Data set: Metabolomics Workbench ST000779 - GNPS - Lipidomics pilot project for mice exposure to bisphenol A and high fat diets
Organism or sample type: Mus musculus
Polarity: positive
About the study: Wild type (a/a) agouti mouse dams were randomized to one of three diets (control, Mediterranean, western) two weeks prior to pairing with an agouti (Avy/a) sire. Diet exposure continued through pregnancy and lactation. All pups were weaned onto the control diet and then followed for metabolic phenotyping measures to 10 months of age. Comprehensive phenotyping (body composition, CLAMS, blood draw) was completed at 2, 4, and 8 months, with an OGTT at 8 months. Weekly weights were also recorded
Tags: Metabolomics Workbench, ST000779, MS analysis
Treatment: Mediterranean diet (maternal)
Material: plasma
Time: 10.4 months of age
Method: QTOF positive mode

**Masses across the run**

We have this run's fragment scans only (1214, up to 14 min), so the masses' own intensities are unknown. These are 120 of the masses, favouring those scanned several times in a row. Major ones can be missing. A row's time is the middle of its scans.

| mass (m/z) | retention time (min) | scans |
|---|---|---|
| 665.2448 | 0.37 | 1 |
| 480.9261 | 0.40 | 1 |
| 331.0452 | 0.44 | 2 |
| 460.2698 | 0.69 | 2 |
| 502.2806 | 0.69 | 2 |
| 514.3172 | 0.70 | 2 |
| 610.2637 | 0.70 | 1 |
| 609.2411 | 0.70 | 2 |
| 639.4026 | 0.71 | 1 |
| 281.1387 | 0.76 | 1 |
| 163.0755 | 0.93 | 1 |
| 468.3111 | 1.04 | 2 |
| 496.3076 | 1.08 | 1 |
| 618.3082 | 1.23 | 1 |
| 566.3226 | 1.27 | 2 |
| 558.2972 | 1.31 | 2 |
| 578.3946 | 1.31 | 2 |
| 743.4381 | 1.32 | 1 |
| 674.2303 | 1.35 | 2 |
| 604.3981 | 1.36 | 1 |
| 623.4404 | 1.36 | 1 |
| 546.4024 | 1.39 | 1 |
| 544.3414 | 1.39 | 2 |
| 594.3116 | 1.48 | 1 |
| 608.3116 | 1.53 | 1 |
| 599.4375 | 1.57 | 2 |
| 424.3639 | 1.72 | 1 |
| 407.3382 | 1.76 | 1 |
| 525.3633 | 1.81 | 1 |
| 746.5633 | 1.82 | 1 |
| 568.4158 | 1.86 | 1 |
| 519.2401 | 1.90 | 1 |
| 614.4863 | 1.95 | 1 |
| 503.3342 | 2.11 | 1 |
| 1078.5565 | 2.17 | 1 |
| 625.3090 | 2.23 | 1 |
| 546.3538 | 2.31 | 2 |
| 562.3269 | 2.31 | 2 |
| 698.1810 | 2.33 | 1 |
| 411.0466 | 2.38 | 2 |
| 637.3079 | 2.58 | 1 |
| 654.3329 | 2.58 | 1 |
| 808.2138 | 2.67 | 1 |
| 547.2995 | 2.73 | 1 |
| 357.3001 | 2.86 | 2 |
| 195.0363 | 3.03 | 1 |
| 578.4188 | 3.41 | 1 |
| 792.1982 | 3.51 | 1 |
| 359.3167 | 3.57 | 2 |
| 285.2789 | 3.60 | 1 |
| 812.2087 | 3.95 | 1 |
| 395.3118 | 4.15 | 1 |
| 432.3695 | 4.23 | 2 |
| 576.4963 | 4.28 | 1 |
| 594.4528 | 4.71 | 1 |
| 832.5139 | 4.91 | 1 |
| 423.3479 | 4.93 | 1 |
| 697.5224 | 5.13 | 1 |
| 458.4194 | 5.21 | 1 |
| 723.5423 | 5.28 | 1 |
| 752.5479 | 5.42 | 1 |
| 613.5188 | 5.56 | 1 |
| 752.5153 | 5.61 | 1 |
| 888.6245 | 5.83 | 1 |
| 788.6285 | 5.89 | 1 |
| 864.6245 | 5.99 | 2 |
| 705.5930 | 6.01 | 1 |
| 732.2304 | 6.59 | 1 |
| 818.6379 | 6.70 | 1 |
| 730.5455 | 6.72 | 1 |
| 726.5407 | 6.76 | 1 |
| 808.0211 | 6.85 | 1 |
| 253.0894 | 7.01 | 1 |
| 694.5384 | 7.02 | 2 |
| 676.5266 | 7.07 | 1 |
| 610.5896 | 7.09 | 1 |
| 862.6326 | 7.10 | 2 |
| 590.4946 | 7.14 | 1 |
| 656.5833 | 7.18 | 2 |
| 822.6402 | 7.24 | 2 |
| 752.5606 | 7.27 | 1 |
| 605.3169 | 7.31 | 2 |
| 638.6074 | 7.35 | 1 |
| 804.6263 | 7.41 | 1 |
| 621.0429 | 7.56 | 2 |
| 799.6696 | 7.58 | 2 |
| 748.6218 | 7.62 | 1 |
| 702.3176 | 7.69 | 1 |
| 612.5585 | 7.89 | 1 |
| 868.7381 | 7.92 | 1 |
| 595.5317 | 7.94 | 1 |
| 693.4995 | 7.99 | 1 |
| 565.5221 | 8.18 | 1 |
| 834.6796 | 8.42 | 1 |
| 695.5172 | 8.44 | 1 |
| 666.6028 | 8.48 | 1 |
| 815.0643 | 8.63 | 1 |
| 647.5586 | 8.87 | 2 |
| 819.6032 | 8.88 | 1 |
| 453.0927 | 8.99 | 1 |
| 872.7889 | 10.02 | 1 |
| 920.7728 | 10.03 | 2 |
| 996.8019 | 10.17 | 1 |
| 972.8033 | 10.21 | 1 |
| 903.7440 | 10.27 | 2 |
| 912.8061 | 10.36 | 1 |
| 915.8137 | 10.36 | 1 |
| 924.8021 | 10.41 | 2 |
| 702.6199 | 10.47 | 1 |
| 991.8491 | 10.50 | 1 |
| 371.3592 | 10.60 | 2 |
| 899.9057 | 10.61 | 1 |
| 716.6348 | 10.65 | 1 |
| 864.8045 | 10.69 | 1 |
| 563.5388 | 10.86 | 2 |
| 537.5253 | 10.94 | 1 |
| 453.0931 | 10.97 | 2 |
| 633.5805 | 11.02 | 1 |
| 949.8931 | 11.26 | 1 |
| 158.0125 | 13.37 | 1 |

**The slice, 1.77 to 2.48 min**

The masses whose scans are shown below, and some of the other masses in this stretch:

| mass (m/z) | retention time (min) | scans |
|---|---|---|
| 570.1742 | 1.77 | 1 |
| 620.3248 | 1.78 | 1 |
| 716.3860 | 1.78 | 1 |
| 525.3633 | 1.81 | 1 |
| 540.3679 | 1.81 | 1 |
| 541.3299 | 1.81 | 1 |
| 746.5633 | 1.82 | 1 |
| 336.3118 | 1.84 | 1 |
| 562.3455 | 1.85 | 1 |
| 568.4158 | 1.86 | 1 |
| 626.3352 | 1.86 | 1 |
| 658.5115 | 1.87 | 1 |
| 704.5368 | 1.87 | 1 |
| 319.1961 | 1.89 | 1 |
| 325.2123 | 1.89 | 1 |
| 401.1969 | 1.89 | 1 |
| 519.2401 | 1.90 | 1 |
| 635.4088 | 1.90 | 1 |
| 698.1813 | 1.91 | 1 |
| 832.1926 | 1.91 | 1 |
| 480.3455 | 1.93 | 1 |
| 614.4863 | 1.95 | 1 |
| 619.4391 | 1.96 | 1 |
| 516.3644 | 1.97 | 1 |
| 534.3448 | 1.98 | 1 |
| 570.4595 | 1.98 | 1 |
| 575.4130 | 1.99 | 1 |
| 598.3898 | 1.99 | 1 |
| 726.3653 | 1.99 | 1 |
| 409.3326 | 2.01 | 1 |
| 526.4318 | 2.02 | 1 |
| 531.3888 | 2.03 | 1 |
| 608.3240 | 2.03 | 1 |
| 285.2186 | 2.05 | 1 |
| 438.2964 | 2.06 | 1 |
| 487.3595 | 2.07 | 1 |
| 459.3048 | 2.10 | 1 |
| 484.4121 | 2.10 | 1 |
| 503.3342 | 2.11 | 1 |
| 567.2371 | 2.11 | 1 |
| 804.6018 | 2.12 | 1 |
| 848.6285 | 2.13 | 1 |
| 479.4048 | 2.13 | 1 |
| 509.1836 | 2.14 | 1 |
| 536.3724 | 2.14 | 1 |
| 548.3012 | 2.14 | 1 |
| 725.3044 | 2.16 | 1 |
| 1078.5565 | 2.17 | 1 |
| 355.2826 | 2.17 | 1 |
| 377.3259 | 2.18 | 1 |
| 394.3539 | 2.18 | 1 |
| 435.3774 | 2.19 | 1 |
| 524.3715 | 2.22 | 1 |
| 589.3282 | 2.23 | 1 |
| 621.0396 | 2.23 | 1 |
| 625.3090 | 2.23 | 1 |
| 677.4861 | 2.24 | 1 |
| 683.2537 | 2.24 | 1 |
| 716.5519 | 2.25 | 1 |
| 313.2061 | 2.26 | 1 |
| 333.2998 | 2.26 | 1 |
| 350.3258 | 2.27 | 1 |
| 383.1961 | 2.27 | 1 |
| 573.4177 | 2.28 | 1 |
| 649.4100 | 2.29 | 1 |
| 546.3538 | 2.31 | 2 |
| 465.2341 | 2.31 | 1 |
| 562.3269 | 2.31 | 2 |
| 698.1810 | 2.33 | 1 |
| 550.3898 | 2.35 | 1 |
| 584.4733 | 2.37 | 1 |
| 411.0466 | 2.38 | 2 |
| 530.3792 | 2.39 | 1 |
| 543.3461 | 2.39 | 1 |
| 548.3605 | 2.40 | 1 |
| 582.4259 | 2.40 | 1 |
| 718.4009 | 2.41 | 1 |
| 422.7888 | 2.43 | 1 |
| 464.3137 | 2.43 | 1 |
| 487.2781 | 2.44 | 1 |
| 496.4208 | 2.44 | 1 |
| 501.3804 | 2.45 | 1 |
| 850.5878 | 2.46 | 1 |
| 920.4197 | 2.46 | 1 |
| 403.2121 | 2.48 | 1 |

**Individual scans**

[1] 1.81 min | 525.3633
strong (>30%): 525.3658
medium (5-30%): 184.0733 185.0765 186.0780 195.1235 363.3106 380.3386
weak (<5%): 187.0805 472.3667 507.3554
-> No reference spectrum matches. No confident formula. Losses from the precursor: C6H10O5 to 363.3106.

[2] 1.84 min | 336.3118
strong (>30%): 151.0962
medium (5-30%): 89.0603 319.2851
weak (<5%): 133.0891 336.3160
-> Likely Triethylene Glycol Monododecyl Ether, CCCCCCCCCCCCOCCOCCOCCO or a close isomer (C18H38O4, [M+NH4]+).
Fragment ions: 319.2851: C18H39O4+ (loss of NH3); 151.0962: C6H15O4+ (loss of C12H27N)

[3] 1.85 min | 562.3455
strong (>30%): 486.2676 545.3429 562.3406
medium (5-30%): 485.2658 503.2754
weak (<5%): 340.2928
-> Tentative composition C26H54NNaO8P+. Another ion of the same compound would help confirm this.

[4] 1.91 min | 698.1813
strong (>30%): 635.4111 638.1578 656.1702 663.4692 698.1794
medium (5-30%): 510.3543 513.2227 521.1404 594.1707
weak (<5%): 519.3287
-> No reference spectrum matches. No confident formula. Losses from the precursor: C2H2O to 656.1702, C2H4O2 to 638.1578.

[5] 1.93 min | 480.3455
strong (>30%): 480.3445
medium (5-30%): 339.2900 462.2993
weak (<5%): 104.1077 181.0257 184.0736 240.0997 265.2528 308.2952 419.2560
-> Tentatively the lipid LPE O-19:1 (C24H50NO6P, [M+H]+).
Fragment ions: 480.3445: C24H51NO6P+ (precursor); 339.2900: C21H39O3+; 308.2952: C20H38NO+; 240.0997: C8H19NO5P+; 184.0736: C5H15NO4P+; 181.0257: C5H10O5P+; 104.1077: C5H14NO+

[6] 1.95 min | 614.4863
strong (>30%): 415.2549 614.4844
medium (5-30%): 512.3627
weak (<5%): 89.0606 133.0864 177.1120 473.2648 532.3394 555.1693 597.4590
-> C31H68NO10+; most likely C31H64O10 as [M+NH4]+. No structure assigned. A better scan would help confirm this.
Fragment ions: 614.4844: C31H68NO10+ (precursor); 597.4590: C31H65O10+ (loss of NH3); 415.2549: C18H39O10+ (loss of C13H29N); 177.1120: C8H17O4+; 133.0864: C6H13O3+; 89.0606: C4H9O2+

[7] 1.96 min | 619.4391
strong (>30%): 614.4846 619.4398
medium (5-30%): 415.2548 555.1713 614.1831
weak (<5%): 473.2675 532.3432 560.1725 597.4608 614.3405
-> Tentative composition C31H64NaO10+. Another ion of the same compound would help confirm this.

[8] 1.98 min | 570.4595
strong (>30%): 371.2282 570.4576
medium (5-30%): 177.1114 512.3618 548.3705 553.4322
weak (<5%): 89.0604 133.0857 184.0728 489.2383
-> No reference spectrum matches. No confident formula. Losses from the precursor: NH3 to 553.4322. By mass alone: 89.0604 C4H9O2+.

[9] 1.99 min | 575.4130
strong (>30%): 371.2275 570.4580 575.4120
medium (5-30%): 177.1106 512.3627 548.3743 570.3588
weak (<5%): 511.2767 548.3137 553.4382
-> Tentative composition C29H60NaO9+. Another ion of the same compound would help confirm this. Much of the strong signal is not assigned to this ion.

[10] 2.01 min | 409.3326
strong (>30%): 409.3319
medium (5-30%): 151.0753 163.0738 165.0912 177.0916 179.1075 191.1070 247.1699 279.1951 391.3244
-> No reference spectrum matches. Formula candidates: C25H45O4+ 0.89. Top candidate: [M+H]+ of C25H44O4. Assuming C25H45O4+: assigned product ions: 279.1951 C17H27O3+, 191.1070 C12H15O2+, 179.1075 C11H15O2+, 177.0916 C11H13O2+, 165.0912 C10H13O2+, 151.0753 C9H11O2+.

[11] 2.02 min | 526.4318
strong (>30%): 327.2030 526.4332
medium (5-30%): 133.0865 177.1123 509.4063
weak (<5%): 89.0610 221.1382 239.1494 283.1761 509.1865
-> C27H60NO8+; most likely C27H56O8 as [M+NH4]+. No structure assigned. Class: Organooxygen compounds.
Fragment ions: 526.4332: C27H60NO8+ (precursor); 509.4063: C27H57O8+ (loss of NH3); 327.2030: C14H31O8+ (loss of C13H29N)

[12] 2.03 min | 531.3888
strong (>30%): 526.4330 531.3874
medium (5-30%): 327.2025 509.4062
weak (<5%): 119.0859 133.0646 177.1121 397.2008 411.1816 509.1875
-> Elutes with scan 11, and together they fit one molecule, C27H56O8, as [M+NH4]+ there and [M+Na]+ here. So this ion is probably C27H56NaO8+.

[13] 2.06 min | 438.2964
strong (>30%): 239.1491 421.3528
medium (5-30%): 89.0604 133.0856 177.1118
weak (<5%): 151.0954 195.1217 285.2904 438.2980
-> Tentative composition C21H45NO6P+.

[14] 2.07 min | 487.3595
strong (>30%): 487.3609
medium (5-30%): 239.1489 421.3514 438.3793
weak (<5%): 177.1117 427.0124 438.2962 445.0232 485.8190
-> C25H52NaO7+; most likely C25H52O7 as [M+Na]+. No structure assigned. Another ion of the same compound would help confirm this.
Fragment ions: 487.3609: C25H52NaO7+ (precursor); 421.3514: C23H49O6+ (loss of C2H3NaO); 239.1489: C10H23O6+

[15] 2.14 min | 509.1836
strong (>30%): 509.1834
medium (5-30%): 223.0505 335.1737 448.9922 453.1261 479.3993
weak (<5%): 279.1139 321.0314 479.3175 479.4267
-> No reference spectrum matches. No confident formula.

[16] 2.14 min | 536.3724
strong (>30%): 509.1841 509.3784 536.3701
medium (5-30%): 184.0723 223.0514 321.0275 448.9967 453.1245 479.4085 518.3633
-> Lipid: LPC 19:1 (C27H54NO7P, [M+H]+).
Fragment ions: 536.3701: C27H55NO7P+ (precursor); 518.3633: C27H53NO6P+ (loss of H2O); 223.0514: C11H12O3P+

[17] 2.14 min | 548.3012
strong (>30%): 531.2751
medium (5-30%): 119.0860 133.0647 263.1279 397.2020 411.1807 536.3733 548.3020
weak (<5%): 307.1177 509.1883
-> C33H42NO6+; most likely C33H38O6 as [M+NH4]+. No structure assigned.
Fragment ions: 548.3020: C33H42NO6+ (precursor); 531.2751: C33H39O6+ (loss of NH3); 411.1807: C24H27O6+ (loss of C9H15N); 397.2020: C24H29O5+ (loss of C9H13NO); 307.1177: C16H19O6+; 263.1279: C15H19O4+; 133.0647: C9H9O+; 119.0860: C9H11+

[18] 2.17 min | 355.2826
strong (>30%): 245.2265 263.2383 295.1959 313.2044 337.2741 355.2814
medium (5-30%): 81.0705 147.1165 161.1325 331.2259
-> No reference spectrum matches. No confident formula. By mass alone: 147.1165 C11H15+, 81.0705 C6H9+.

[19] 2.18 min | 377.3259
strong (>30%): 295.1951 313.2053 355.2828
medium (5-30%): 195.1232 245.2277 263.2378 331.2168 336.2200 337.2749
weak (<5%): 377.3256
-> Composition C21H45O5+; not identified further. Another ion of the same compound would help confirm this. Much of the strong signal is not assigned to this ion.

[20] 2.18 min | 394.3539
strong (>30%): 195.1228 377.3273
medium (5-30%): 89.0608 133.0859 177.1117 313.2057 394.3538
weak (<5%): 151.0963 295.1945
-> C21H48NO5+; most likely C21H44O5 as [M+NH4]+. No structure assigned. Class: Organooxygen compounds.
Ranked candidates for C21H44O5 [M+NH4]+: 26% 2-[2-[2-(2-tridecoxyethoxy)ethoxy]ethoxy]ethanol, CCCCCCCCCCCCCOCCOCCOCCOCCO; 3% 2-[2-[2-[2-(11-methyldodecoxy)ethoxy]ethoxy]ethoxy]ethanol, CC(C)CCCCCCCCCCOCCOCCOCCOCCO; 71% other
Fragment ions: 394.3538: C21H48NO5+ (precursor); 377.3273: C21H45O5+ (loss of NH3); 195.1228: C8H19O5+ (loss of C13H29N)

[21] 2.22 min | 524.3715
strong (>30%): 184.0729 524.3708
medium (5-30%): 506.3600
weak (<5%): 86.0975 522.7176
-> Composition C26H55NO7P+; not identified further.
Fragment ions: 524.3708: C26H55NO7P+ (precursor); 506.3600: C26H53NO6P+ (loss of H2O); 184.0729: C5H15NO4P+

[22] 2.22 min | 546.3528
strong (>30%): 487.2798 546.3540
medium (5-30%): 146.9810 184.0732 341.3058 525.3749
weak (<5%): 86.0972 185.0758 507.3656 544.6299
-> Tentatively the lipid PC O-18:0 (C26H54NO7P, [M+Na]+).
Fragment ions: 546.3540: C26H54NNaO7P+ (precursor); 487.2798: C23H45NaO7P+ (loss of C3H9N); 341.3058: C21H41O3+

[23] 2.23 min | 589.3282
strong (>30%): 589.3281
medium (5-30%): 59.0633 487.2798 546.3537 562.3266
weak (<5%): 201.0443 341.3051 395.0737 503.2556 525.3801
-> Tentative composition C35H45N2O6+. Another ion of the same compound would help confirm this.

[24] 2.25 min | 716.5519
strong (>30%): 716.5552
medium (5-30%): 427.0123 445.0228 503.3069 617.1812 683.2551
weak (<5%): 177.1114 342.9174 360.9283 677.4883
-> Tentative composition C36H78NO12+. A better scan would help confirm this.

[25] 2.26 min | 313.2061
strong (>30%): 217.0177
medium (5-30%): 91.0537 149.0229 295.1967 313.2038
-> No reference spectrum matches. No confident formula. Losses from the precursor: H2O to 295.1967. By mass alone: 91.0537 C7H7+.

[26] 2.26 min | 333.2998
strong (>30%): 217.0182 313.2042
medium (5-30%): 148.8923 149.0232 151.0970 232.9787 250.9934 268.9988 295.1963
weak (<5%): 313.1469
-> Composition C19H41O4+; not identified further. Another ion of the same compound would help confirm this. Much of the strong signal is not assigned to this ion.

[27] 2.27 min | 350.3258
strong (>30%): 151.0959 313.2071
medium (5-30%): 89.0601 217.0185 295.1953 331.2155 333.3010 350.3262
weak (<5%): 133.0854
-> C19H44NO4+; most likely C19H40O4 as [M+NH4]+. No structure assigned. Class: Organooxygen compounds.
Ranked candidates for C19H40O4 [M+NH4]+: 50% 2-[2-(2-tridecoxyethoxy)ethoxy]ethanol, CCCCCCCCCCCCCOCCOCCOCCO; 50% other
Fragment ions: 350.3262: C19H44NO4+ (precursor); 333.3010: C19H41O4+ (loss of NH3); 151.0959: C6H15O4+ (loss of C13H29N)

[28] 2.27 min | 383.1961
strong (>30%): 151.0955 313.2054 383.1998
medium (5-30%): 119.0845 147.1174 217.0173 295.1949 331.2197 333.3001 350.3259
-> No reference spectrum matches. No confident formula. By mass alone: 147.1174 C11H15+.

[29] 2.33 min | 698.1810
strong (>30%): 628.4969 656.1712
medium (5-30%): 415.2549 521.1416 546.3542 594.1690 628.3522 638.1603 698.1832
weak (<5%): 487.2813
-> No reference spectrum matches. No confident formula. Losses from the precursor: C2H2O to 656.1712, C2H4O2 to 638.1603.

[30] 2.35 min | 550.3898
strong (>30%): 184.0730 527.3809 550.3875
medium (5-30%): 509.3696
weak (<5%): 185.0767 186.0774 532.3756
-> Composition C28H57NO7P+; not identified further.

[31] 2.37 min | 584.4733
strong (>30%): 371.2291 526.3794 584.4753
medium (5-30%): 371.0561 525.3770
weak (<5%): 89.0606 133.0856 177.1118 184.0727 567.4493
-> Composition C30H66NO9+; not identified further.

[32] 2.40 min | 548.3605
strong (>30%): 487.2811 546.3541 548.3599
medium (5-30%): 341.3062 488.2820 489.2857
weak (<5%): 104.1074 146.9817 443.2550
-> Tentatively the lipid LPC 18:0 (C26H54NO7P, [M+Na]+). What was isolated is the M+2 isotope of that ion.

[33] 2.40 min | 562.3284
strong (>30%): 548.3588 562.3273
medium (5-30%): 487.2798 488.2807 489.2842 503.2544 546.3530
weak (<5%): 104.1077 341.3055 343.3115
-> Comes out with scan 22, and together they fit one molecule, C26H54NO7P, as [M+Na]+ there and [M+K]+ here. From this scan alone: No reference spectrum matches. No confident formula. Losses from the precursor: C3H9N to 503.2544. By mass alone: 104.1077 C5H14NO+.

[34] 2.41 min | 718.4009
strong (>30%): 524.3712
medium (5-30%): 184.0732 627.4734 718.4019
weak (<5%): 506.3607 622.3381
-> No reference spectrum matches. Formula candidates: C35H60NO14+ 0.37.

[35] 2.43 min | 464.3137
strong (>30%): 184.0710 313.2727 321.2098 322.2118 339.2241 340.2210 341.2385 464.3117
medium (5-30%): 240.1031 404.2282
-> Tentative composition C23H47NO6P+. A better scan would help confirm this. Much of the strong signal is not assigned to this ion.

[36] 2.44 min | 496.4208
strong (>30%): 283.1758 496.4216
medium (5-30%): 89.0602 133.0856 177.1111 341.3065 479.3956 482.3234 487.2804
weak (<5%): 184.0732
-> C26H58NO7+; most likely C26H54O7 as [M+NH4]+. No structure assigned.
Fragment ions: 496.4216: C26H58NO7+ (precursor); 479.3956: C26H55O7+ (loss of NH3); 283.1758: C12H27O7+

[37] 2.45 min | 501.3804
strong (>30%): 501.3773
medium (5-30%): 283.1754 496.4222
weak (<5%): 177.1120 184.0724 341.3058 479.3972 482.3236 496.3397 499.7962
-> Tentative composition C26H54NaO7+.

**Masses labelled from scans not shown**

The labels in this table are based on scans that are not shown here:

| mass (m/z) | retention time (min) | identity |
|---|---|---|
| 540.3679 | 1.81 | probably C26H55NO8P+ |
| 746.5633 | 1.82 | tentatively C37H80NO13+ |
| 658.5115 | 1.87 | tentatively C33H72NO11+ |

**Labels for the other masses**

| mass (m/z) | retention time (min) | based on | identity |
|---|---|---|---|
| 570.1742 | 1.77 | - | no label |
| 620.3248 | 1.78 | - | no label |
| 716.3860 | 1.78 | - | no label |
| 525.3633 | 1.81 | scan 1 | no label |
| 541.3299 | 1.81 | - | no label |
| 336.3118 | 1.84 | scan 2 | likely Triethylene Glycol Monododecyl Ether or an isomer, C18H38O4 [M+NH4]+, usually a lab contaminant |
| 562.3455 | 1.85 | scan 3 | tentatively C26H54NNaO8P+ |
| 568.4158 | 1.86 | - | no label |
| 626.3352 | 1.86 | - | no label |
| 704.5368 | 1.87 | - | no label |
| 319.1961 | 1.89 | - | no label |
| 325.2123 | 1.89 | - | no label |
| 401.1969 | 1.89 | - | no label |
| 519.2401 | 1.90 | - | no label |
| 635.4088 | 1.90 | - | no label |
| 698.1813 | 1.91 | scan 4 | no label |
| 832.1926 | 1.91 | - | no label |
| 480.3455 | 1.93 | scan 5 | tentatively LPE O-19:1, C24H50NO6P [M+H]+ |
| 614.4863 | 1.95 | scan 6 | probably C31H64O10 [M+NH4]+ |
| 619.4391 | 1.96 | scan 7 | tentatively C31H64NaO10+ |
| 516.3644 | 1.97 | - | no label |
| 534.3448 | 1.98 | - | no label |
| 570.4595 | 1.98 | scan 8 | no label |
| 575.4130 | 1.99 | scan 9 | tentatively C29H60NaO9+ (the spectrum may be mixed) |
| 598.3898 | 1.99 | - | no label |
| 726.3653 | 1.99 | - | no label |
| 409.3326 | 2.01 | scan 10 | no label |
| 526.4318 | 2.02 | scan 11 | probably C27H56O8 [M+NH4]+ |
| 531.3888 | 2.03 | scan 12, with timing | probably [M+Na]+ of the molecule that gives 526.4318 (C27H56O8) |
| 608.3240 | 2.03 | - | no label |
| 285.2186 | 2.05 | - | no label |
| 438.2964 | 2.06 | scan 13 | tentatively C21H45NO6P+ |
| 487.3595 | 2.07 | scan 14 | probably C25H52O7 [M+Na]+ |
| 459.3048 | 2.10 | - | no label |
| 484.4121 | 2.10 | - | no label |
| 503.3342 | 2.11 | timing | probably [M+K]+ of the molecule that gives 487.3595 (C25H52O7) |
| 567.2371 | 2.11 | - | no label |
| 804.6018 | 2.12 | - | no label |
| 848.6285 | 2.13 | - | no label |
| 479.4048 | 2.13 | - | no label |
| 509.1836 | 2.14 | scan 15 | no label |
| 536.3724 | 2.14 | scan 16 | LPC 19:1, C27H54NO7P [M+H]+ |
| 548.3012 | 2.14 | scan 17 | probably C33H38O6 [M+NH4]+ |
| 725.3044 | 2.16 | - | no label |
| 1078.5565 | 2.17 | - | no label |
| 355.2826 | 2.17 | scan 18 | no label |
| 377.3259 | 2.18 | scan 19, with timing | probably [M+H]+ of the molecule that gives 394.3539 (C21H44O5) |
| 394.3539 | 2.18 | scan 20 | probably C21H44O5 [M+NH4]+ |
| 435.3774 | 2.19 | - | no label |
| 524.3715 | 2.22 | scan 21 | C26H55NO7P+ |
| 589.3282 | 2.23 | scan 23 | tentatively C35H45N2O6+ |
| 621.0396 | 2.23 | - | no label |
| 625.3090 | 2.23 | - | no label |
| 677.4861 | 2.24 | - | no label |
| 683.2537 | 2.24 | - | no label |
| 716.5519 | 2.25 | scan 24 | tentatively C36H78NO12+ |
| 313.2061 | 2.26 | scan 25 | no label |
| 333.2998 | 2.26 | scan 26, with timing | probably [M+H]+ of the molecule that gives 350.3258 (C19H40O4) |
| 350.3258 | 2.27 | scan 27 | probably C19H40O4 [M+NH4]+ |
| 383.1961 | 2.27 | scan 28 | no label |
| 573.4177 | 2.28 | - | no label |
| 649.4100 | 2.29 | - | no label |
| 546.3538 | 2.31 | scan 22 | tentatively PC O-18:0, C26H54NO7P [M+Na]+ |
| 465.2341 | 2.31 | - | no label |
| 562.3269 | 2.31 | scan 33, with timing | probably [M+K]+ of the molecule that gives 546.3538 (tentatively PC O-18:0) |
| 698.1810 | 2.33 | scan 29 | no label |
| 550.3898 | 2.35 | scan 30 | probably C28H57NO7P+ |
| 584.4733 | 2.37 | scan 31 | probably C30H66NO9+ |
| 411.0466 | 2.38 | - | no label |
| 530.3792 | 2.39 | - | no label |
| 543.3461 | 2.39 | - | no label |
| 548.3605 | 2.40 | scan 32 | perhaps an isotope peak of C26H54NNaO7P+ |
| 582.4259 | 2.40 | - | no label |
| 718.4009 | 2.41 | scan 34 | no label |
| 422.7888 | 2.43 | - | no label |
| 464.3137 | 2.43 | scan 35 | tentatively C23H47NO6P+ (the spectrum may be mixed) |
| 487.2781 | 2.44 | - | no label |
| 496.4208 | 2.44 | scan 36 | probably C26H54O7 [M+NH4]+ |
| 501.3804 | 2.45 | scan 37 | tentatively C26H54NaO7+ |
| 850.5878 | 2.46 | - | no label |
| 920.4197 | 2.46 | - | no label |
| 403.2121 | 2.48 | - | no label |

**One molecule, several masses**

- At 2.02 min, 2 masses probably come from one molecule, C27H56O8: 526.4318 [M+NH4]+ and 531.3888 [M+Na]+.
- At 2.07 min, 2 masses probably come from one molecule, C25H52O7: 487.3595 [M+Na]+ and 503.3342 [M+K]+.
- At 2.18 min, 2 masses probably come from one molecule, C21H44O5: 394.3539 [M+NH4]+ and 377.3259 [M+H]+.
- At 2.27 min, 2 masses probably come from one molecule, C19H40O4: 350.3258 [M+NH4]+ and 333.2998 [M+H]+.
- At 2.31 min, 2 masses probably come from one molecule, tentatively PC O-18:0 (C26H54NO7P): 546.3538 [M+Na]+ and 562.3269 [M+K]+.